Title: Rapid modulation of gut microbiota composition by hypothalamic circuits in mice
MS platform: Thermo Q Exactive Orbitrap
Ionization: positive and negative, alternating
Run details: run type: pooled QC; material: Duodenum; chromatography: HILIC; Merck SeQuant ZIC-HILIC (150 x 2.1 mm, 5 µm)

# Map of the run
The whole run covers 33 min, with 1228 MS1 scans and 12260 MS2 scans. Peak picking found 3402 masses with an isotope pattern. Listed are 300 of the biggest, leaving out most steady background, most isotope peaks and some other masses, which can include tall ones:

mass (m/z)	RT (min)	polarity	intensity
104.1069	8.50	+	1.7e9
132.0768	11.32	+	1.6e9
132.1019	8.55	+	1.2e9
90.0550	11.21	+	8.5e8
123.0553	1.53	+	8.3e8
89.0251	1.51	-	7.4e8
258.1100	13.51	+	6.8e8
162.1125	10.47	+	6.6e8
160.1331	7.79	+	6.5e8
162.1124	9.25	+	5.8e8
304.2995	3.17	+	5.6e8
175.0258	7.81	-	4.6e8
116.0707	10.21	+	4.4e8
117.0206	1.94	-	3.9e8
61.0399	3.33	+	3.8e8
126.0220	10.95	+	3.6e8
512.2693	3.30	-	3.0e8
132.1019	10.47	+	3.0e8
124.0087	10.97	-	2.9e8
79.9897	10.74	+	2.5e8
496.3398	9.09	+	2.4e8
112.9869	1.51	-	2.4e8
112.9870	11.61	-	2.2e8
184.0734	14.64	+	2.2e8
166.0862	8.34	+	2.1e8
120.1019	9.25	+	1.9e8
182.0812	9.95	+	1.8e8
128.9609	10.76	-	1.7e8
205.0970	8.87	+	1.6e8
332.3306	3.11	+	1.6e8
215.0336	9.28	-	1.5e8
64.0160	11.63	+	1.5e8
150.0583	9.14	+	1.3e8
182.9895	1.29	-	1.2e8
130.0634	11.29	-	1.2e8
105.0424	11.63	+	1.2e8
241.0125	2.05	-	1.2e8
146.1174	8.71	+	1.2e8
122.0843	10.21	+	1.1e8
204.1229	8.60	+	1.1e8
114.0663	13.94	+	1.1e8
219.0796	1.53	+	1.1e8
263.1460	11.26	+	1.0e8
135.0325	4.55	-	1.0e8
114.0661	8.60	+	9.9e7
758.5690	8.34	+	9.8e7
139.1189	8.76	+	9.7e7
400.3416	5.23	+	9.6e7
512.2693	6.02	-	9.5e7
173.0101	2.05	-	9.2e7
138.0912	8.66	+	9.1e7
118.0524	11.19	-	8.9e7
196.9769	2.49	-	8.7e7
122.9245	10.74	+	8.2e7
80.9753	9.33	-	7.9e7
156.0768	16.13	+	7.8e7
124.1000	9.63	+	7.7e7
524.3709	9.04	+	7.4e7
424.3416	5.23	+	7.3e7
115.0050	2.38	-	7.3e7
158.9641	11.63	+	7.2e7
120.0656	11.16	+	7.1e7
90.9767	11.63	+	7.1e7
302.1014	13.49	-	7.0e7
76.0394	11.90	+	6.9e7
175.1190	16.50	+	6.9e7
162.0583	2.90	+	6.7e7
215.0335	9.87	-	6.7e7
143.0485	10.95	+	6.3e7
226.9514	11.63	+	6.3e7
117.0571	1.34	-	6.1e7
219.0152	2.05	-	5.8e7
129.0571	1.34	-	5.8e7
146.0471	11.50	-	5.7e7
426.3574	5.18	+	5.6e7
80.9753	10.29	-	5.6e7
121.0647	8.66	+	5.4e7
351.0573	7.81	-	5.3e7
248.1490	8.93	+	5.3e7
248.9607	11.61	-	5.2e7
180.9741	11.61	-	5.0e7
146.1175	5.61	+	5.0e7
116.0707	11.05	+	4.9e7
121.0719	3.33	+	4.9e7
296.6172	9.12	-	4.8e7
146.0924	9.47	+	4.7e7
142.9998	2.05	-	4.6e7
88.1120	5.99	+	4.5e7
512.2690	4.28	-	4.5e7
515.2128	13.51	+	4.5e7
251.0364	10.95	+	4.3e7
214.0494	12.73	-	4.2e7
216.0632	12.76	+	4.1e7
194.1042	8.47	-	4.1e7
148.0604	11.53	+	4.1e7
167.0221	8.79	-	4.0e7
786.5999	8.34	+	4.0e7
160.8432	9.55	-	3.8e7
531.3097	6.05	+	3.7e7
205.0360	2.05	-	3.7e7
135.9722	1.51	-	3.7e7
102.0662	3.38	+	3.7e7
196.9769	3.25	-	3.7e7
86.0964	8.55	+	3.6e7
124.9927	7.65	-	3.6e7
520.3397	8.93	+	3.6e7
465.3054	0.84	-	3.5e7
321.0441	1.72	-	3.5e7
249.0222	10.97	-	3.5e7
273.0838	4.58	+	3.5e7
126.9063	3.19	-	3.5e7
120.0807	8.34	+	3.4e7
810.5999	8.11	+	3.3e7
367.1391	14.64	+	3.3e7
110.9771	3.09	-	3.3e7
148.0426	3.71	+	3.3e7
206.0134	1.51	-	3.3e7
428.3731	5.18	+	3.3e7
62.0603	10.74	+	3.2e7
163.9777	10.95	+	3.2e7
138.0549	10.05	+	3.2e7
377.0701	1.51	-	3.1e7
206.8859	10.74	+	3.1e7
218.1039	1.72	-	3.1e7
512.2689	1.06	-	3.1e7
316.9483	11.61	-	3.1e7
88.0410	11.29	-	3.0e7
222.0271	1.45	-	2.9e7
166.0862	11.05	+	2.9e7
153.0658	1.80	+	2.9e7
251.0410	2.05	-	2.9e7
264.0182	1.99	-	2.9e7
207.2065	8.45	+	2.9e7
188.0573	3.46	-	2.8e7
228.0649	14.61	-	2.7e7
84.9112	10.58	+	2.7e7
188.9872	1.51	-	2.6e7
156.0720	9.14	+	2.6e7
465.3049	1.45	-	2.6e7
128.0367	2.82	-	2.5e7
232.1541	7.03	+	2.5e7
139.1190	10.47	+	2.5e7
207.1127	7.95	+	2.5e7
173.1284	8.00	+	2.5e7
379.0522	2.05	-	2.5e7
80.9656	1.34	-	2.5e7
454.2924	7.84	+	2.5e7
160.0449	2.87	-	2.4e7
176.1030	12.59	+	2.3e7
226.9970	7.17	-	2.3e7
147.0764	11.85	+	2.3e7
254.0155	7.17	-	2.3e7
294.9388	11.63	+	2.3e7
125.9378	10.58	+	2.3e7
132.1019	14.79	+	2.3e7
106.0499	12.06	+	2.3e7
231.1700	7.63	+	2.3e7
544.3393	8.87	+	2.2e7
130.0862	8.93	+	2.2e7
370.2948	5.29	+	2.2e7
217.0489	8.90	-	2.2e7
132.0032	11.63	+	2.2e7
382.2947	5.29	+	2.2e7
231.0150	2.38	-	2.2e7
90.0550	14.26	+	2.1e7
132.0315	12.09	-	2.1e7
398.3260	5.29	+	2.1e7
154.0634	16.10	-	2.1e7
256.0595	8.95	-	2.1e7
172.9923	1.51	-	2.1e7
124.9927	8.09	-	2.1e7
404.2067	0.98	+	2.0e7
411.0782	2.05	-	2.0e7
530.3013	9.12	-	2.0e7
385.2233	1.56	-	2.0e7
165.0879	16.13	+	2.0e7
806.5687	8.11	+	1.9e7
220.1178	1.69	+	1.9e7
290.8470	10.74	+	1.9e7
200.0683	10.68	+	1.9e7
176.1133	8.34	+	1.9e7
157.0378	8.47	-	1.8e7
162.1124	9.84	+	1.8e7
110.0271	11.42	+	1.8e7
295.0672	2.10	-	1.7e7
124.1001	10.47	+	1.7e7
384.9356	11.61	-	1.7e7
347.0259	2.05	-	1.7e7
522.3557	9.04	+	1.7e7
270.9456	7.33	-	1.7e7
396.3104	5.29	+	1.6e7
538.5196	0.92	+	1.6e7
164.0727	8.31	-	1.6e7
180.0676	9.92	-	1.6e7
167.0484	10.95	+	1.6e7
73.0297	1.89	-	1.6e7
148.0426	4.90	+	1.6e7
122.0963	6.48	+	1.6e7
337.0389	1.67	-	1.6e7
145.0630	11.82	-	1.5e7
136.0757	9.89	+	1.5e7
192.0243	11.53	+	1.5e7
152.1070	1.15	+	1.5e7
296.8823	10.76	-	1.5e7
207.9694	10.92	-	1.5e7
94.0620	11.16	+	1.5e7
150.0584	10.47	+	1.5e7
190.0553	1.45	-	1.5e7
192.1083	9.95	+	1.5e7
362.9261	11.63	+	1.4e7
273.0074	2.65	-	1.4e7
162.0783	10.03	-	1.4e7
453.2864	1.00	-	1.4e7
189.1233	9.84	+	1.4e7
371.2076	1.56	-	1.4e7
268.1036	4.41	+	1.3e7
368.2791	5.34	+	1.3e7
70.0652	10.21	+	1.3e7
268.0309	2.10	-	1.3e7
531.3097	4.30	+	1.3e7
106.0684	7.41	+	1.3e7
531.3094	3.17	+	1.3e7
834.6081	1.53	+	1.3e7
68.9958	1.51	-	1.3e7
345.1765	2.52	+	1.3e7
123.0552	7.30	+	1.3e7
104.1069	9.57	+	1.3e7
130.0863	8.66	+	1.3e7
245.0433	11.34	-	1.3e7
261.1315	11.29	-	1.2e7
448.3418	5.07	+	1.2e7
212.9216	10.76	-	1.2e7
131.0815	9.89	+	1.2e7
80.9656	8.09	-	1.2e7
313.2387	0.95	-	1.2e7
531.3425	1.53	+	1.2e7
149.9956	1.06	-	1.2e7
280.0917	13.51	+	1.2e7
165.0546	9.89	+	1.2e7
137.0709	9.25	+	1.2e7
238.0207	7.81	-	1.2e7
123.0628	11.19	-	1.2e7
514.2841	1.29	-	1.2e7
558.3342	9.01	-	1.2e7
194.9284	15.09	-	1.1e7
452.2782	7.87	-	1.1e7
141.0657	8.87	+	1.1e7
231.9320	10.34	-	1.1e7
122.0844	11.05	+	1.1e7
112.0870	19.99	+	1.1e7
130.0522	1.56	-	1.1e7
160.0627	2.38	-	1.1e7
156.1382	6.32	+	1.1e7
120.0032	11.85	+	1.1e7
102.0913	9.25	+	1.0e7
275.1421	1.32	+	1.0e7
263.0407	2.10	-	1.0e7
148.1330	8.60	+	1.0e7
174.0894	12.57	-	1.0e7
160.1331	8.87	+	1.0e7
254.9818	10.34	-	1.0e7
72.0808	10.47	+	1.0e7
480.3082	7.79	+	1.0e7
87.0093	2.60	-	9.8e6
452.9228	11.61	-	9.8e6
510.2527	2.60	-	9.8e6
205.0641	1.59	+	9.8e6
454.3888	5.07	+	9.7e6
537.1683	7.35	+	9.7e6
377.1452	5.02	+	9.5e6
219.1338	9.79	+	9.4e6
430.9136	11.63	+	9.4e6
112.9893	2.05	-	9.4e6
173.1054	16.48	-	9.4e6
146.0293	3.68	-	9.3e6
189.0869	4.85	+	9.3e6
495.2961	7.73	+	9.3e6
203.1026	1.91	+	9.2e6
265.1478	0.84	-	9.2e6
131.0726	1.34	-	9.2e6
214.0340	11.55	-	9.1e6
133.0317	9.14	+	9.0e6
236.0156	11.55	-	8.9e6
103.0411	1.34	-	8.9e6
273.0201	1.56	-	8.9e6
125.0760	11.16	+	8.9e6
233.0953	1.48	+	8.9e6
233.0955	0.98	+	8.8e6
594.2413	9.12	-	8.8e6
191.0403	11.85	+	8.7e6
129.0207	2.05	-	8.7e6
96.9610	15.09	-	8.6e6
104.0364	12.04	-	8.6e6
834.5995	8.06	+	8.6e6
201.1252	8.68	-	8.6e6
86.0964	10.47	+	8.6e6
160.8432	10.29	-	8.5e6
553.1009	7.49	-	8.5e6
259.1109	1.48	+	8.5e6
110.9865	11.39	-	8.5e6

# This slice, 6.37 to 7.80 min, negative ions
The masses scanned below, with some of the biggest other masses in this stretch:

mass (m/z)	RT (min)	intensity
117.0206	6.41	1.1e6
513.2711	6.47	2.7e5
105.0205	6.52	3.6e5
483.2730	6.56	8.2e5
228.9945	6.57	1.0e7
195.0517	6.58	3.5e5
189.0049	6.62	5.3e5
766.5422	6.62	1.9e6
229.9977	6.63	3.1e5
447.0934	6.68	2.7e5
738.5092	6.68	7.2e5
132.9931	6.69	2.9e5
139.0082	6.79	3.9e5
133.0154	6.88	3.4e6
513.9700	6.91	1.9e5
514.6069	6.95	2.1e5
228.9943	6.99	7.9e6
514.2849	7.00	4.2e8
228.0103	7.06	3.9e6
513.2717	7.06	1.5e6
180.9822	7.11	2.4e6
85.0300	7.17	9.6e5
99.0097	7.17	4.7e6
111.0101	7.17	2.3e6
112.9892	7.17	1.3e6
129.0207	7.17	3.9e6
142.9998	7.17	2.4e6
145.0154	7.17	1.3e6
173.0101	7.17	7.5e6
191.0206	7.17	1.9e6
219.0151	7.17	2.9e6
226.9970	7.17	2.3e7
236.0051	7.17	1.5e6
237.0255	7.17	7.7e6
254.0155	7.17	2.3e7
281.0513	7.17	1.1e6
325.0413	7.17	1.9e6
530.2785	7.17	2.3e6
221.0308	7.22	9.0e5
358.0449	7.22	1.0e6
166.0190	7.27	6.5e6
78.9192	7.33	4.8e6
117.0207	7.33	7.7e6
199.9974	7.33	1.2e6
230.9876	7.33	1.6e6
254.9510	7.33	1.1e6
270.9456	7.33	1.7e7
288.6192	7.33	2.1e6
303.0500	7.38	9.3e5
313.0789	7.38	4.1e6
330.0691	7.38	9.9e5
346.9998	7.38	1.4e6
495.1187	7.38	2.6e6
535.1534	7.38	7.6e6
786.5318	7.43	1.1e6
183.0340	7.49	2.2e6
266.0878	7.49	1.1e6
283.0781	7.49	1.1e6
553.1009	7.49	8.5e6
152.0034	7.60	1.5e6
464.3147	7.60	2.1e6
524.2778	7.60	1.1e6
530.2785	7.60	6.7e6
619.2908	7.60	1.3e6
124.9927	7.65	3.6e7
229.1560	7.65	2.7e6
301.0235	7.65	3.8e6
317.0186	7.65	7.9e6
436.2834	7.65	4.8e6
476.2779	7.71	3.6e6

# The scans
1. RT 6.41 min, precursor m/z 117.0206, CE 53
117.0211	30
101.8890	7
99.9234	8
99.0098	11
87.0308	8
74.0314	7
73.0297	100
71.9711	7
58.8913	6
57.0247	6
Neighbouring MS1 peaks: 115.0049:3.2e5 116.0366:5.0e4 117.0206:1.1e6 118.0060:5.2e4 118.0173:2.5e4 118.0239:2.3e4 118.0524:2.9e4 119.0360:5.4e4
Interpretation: Precursor loses H2O to 99.0098, CO2 to 73.0297. Fragments with one fitting formula: 73.0297 C3H5O2-. No confident formula. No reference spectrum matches.

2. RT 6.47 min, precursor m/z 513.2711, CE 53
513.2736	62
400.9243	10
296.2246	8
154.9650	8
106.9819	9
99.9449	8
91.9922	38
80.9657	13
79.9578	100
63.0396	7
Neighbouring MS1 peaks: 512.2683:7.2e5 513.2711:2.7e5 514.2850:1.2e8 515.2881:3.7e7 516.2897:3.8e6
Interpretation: Ion C26H42NO7S-, likely [M-H]- of C26H43NO7S; structure open. The selected precursor is its M+1 isotope peak. Confidence 0.74.

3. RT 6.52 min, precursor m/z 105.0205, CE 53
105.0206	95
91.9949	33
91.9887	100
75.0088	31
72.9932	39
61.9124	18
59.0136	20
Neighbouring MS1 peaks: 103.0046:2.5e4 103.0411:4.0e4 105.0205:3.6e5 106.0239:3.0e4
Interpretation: Precursor loses CH2O to 75.0088, CH4O to 72.9932. Fragments with one fitting formula: 75.0088 C2H3O3-, 72.9932 C2HO3-, 59.0136 C2H3O2-. No confident formula. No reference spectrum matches.

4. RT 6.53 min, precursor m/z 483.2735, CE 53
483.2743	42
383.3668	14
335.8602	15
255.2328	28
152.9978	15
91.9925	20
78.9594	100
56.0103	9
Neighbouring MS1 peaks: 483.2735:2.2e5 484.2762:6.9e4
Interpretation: Tentatively the lipid LPG 16:0 (C22H45O9P, [M-H]-). This scan alone may not settle the call. Confidence 0.52.
Annotated peaks:
  m/z 78.9594 O3P-
  m/z 255.2328 C16H31O2-
  m/z 483.2743 C22H44O9P- (precursor)

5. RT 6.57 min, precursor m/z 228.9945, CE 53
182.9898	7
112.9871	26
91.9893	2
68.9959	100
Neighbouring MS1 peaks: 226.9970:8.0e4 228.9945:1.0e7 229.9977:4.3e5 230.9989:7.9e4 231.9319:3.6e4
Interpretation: Tentative composition C4H3F6O4-. Confidence 0.84.
Annotated peaks:
  m/z 68.9959 CF3- (C3H3F3O4 lost)
  m/z 182.9898 C3HF6O2- (CH2O2 lost)

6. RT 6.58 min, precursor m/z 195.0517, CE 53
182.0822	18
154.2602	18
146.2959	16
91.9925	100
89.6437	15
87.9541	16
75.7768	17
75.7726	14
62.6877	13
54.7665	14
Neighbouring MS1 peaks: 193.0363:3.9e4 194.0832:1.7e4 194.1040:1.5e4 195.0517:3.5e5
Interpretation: Tentative composition C6H11O7-. This scan alone may not settle the call. Some main peaks are unassigned, so the spectrum may be mixed.

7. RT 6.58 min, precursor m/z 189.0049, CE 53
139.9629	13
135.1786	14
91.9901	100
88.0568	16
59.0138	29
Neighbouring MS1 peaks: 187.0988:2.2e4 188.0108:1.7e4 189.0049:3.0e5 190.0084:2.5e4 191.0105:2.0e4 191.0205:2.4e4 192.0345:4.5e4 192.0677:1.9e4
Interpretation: Fragments with one fitting formula: 59.0138 C2H3O2-. Tentative formulas, best first: C7H9O2S2-, score 0.81. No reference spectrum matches.

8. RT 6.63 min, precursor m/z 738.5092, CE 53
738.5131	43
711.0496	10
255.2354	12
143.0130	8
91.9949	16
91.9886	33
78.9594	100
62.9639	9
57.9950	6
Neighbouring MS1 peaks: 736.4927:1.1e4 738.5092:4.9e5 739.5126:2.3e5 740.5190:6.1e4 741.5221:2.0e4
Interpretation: Tentative composition C41H73NO8P-. This scan alone may not settle the call. Confidence 0.81.
Annotated peaks:
  m/z 78.9594 O3P-
  m/z 738.5131 C41H73NO8P- (precursor)

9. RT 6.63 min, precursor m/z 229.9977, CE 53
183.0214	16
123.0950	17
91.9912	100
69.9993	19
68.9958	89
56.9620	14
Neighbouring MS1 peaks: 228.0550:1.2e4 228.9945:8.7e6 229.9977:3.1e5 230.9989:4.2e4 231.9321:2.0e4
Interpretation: Tentative composition C4H3F6O4-. The selected precursor is its M+1 isotope peak. Confidence 0.73.

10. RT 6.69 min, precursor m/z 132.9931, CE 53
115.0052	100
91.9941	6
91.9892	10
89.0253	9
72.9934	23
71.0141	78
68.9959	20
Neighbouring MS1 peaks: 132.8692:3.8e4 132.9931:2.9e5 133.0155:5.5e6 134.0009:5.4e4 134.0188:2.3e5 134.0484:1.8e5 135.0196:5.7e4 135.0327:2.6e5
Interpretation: Fragments with one fitting formula: 71.0141 C3H3O2-. No confident formula. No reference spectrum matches. The spectrum may be mixed.

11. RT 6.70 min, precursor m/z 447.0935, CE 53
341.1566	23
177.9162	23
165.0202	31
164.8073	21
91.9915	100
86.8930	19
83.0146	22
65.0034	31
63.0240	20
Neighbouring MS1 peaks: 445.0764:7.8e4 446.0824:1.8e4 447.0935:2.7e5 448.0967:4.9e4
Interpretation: Ion C21H19O11-, likely [M-H]- of C21H20O11; structure open. This scan alone may not settle the call. Confidence 0.83.
Annotated peaks:
  m/z 63.0240 C5H3-
  m/z 65.0034 C4HO-
  m/z 83.0146 C4H3O2-
  m/z 165.0202 C8H5O4-
Candidates for C21H20O11 [M-H]-, with the chance of each:
  Naringenin 4'-O-glucuronide, O=C1CC(c2ccc(OC3OC(C(=O)O)C(O)C(O)C3O)cc2)Oc2cc(O)cc(O)c21: 0.16
  other: 0.84

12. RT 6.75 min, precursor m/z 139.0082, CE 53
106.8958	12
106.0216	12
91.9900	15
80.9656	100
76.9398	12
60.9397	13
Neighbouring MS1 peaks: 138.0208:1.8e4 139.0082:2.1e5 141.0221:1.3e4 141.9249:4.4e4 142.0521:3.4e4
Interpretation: Likely inorganic or metal-containing ion. Confidence 0.65.

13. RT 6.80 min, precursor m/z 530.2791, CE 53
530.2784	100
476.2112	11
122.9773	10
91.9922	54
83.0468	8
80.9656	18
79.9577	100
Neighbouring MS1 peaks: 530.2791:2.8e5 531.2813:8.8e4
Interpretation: Ion C26H44NO8S-, likely [M-H]- of C26H45NO8S; structure open. Confidence 0.77. Likely class: Steroids and steroid derivatives. This scan alone may not settle the call.
Annotated peaks:
  m/z 80.9656 HO3S-
  m/z 530.2784 C26H44NO8S- (precursor)

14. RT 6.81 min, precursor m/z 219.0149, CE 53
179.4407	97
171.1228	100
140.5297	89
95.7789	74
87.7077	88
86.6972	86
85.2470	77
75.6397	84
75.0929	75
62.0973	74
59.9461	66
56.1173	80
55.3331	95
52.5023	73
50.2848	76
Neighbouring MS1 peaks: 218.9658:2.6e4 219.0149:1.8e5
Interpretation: Tentative composition C7H7O8-. Another ion of the same compound would help confirm this. Some main peaks are unassigned, so the spectrum may be mixed.

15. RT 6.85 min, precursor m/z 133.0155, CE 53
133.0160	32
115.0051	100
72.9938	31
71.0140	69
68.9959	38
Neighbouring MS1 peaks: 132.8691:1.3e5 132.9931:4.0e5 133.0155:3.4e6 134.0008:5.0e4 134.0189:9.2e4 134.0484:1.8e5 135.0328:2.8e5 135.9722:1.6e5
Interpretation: Tentative composition C5HN4O-. This scan alone may not settle the call.

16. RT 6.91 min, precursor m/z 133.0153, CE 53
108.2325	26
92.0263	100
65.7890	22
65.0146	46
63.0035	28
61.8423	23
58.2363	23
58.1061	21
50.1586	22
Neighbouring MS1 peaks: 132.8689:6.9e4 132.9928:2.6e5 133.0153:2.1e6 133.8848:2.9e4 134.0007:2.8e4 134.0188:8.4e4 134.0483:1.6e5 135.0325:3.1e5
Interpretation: Tentative composition C5HN4O-. This scan alone may not settle the call. Some main peaks are unassigned, so the spectrum may be mixed.

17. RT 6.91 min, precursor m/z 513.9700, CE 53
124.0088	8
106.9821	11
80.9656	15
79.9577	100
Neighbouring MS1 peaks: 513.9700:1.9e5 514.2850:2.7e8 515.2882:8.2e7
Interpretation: Likely inorganic or metal-containing ion. Confidence 0.80. The spectrum may be mixed.

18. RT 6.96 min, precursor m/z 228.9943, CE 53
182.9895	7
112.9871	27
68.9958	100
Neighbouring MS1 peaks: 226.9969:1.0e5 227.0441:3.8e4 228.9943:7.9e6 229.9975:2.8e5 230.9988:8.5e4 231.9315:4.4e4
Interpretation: Tentative composition C4H3F6O4-. Confidence 0.84.
Annotated peaks:
  m/z 68.9958 CF3- (C3H3F3O4 lost)
  m/z 182.9895 C3HF6O2- (CH2O2 lost)

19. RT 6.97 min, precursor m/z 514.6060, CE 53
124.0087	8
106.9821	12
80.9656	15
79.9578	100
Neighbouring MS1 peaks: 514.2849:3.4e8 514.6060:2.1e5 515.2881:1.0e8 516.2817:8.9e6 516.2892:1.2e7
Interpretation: Likely inorganic or metal-containing ion. Confidence 0.80. The spectrum may be mixed.

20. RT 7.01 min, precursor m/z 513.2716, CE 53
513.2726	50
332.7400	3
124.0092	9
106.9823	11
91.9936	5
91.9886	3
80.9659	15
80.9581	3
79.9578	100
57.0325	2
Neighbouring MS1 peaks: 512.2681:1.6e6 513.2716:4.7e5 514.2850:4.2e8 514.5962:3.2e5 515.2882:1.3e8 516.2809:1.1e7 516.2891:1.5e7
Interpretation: Tentative composition C26H42NO7S-. The selected precursor is its M+1 isotope peak. Confidence 0.71.

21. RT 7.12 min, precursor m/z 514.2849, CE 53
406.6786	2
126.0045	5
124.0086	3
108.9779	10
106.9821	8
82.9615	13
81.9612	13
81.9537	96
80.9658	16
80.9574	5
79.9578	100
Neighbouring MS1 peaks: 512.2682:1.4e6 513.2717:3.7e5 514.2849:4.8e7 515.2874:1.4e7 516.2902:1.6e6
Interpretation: Ion C26H44NO7S-, likely [M-H]- of C26H45NO7S; structure open. Confidence 0.85. Likely class: Steroids and steroid derivatives.
Annotated peaks:
  m/z 80.9658 HO3S-
  m/z 126.0045 CH4NO6-
Candidates for C26H45NO7S [M-H]-, with the chance of each:
  taurohyocholic acid, CC(CCC(=O)NCCS(=O)(=O)O)C1CCC2C3C(O)C(O)C4CC(O)CCC4(C)C3CCC12C: 0.07
  Taurocholic acid, CC(CCC(=O)NCCS(=O)(=O)O)C1CCC2C3C(O)CC4CC(O)CCC4(C)C3CC(O)C12C: 0.06
  CC(CCC(=O)NCCS(=O)(=O)O)C1CCC2C3(O)CCC4CC(O)CCC4(C)C3CC(O)C12C: 0.04
  other: 0.83

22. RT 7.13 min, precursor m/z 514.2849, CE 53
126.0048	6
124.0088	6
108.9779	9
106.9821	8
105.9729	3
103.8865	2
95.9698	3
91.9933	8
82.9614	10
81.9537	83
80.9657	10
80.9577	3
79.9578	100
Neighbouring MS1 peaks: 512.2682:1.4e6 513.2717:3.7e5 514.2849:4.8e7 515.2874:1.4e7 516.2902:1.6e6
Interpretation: Ion C26H44NO7S-, likely [M-H]- of C26H45NO7S; structure open. Confidence 0.85. Likely class: Steroids and steroid derivatives.
Annotated peaks:
  m/z 80.9657 HO3S-
  m/z 126.0048 CH4NO6-
Candidates for C26H45NO7S [M-H]-, with the chance of each:
  taurohyocholic acid, CC(CCC(=O)NCCS(=O)(=O)O)C1CCC2C3C(O)C(O)C4CC(O)CCC4(C)C3CCC12C: 0.07
  Taurocholic acid, CC(CCC(=O)NCCS(=O)(=O)O)C1CCC2C3C(O)CC4CC(O)CCC4(C)C3CC(O)C12C: 0.06
  CC(CCC(=O)NCCS(=O)(=O)O)C1CCC2C3(O)CCC4CC(O)CCC4(C)C3CC(O)C12C: 0.04
  other: 0.83

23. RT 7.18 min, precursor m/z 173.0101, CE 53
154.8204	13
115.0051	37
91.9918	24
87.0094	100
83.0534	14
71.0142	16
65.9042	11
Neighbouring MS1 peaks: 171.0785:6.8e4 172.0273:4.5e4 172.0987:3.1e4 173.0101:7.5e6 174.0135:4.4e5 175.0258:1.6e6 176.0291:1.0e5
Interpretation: This mass peaks at the same time as that of scan 14, and together they fit one molecule, C6H6O6, as [M+HCOO]- there and [M-H]- here. From this scan alone: Precursor loses C3H2O3 to 87.0094. Fragments with one fitting formula: 71.0142 C3H3O2-. No confident formula. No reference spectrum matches.

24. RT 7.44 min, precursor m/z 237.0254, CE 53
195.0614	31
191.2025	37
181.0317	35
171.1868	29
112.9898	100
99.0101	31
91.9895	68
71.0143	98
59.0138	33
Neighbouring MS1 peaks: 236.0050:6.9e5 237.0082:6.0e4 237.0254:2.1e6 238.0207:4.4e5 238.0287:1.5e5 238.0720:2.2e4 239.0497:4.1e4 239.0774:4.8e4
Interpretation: Tentative composition C7H9O9-. Another ion of the same compound would help confirm this. Some main peaks are unassigned, so the spectrum may be mixed.

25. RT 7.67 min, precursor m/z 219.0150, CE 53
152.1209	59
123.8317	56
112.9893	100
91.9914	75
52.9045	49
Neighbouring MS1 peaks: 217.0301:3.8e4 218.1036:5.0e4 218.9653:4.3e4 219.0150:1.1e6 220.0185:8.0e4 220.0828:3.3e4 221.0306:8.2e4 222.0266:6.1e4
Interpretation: Tentative composition C7H7O8-. This scan alone may not settle the call.

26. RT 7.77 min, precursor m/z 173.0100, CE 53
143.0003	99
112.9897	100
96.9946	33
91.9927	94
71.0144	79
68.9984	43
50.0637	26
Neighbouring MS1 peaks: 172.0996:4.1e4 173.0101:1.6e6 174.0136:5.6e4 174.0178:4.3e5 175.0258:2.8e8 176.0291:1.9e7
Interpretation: This mass peaks at the same time as that of scan 14, and the two masses fit one molecule, C6H6O6, as [M+HCOO]- there and [M-H]- here. The ion is then C6H5O6-.

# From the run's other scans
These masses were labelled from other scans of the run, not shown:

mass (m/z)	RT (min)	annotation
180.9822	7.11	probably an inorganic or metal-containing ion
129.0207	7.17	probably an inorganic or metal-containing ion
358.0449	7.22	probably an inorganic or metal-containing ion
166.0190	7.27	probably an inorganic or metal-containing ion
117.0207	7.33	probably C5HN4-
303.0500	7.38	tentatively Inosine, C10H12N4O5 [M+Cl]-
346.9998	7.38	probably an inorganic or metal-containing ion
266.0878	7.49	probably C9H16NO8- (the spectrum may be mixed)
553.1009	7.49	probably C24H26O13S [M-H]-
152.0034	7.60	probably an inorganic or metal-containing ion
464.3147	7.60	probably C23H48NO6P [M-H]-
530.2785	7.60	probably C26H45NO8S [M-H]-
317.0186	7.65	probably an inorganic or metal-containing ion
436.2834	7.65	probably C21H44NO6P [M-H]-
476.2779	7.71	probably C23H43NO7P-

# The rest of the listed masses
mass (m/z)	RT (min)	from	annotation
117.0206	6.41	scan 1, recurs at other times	unassigned (perhaps background, or a peak's tail)
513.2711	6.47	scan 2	perhaps an isotope peak of C26H42NO7S-
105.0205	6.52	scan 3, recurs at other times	unassigned (perhaps background, or a peak's tail)
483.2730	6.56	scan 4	tentatively LPG 16:0, C22H45O9P [M-H]-
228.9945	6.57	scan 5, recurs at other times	tentatively C4H3F6O4- (perhaps background, or a peak's tail)
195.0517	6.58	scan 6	tentatively C6H11O7- (the spectrum may be mixed)
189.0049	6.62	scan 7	unassigned
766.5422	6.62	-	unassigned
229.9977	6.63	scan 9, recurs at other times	perhaps an isotope peak of C4H3F6O4- (perhaps background, or a peak's tail)
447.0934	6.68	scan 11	probably C21H20O11 [M-H]-
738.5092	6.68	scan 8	tentatively C41H73NO8P-
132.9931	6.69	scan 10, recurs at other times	unassigned (perhaps background, or a peak's tail)
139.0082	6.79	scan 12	probably an inorganic or metal-containing ion
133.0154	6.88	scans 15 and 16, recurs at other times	tentatively C5HN4O- (perhaps background, or a peak's tail)
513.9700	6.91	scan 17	probably an inorganic or metal-containing ion
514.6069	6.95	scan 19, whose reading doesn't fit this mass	unassigned
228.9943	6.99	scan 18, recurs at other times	tentatively C4H3F6O4- (perhaps background, or a peak's tail)
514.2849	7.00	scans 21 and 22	probably C26H45NO7S [M-H]-
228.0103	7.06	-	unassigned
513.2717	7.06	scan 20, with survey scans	probably an isotope peak of 512.2684
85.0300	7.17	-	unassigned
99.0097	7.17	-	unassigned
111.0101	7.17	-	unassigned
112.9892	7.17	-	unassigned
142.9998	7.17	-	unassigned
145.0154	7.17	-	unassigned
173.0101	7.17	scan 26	probably C6H5O6-
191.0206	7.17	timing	probably [M-H]- of the molecule that gives 237.0255 (tentatively C6H8O7)
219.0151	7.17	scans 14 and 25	tentatively C7H7O8- (the spectrum may be mixed)
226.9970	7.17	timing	probably [M+Cl]- of the molecule that gives 237.0255 (tentatively C6H8O7)
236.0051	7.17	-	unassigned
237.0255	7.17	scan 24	tentatively C7H9O9- (the spectrum may be mixed), which with 191.0206, 226.9970 and 254.0155 fits [M+HCOO]- of C6H8O7
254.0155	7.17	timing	probably [M+NO3]- of the molecule that gives 237.0255 (tentatively C6H8O7)
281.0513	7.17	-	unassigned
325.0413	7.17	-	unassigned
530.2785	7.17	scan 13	probably C26H45NO8S [M-H]-
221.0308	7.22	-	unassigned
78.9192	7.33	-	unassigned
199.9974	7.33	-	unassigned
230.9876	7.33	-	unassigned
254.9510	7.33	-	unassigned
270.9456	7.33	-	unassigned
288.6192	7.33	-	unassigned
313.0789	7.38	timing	probably [M+HCOO]- of the molecule that gives 303.0500 (tentatively Inosine)
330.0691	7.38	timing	probably [M+NO3]- of the molecule that gives 303.0500 (tentatively Inosine)
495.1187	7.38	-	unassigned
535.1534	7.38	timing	probably [2M-H]- of the molecule that gives 303.0500 (tentatively Inosine)
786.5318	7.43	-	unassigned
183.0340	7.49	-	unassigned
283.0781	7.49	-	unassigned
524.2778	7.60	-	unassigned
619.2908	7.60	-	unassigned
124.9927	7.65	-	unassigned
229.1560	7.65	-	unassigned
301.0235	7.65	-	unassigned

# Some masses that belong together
- At 7.17 min, 4 masses probably come from one molecule, C6H8O7: 237.0255 [M+HCOO]-, 191.0206 [M-H]-, 226.9970 [M+Cl]- and 254.0155 [M+NO3]-.
- At 7.38 min, 4 masses probably come from one molecule, tentatively Inosine (C10H12N4O5): 303.0500 [M+Cl]-, 313.0789 [M+HCOO]-, 330.0691 [M+NO3]- and 535.1534 [2M-H]-.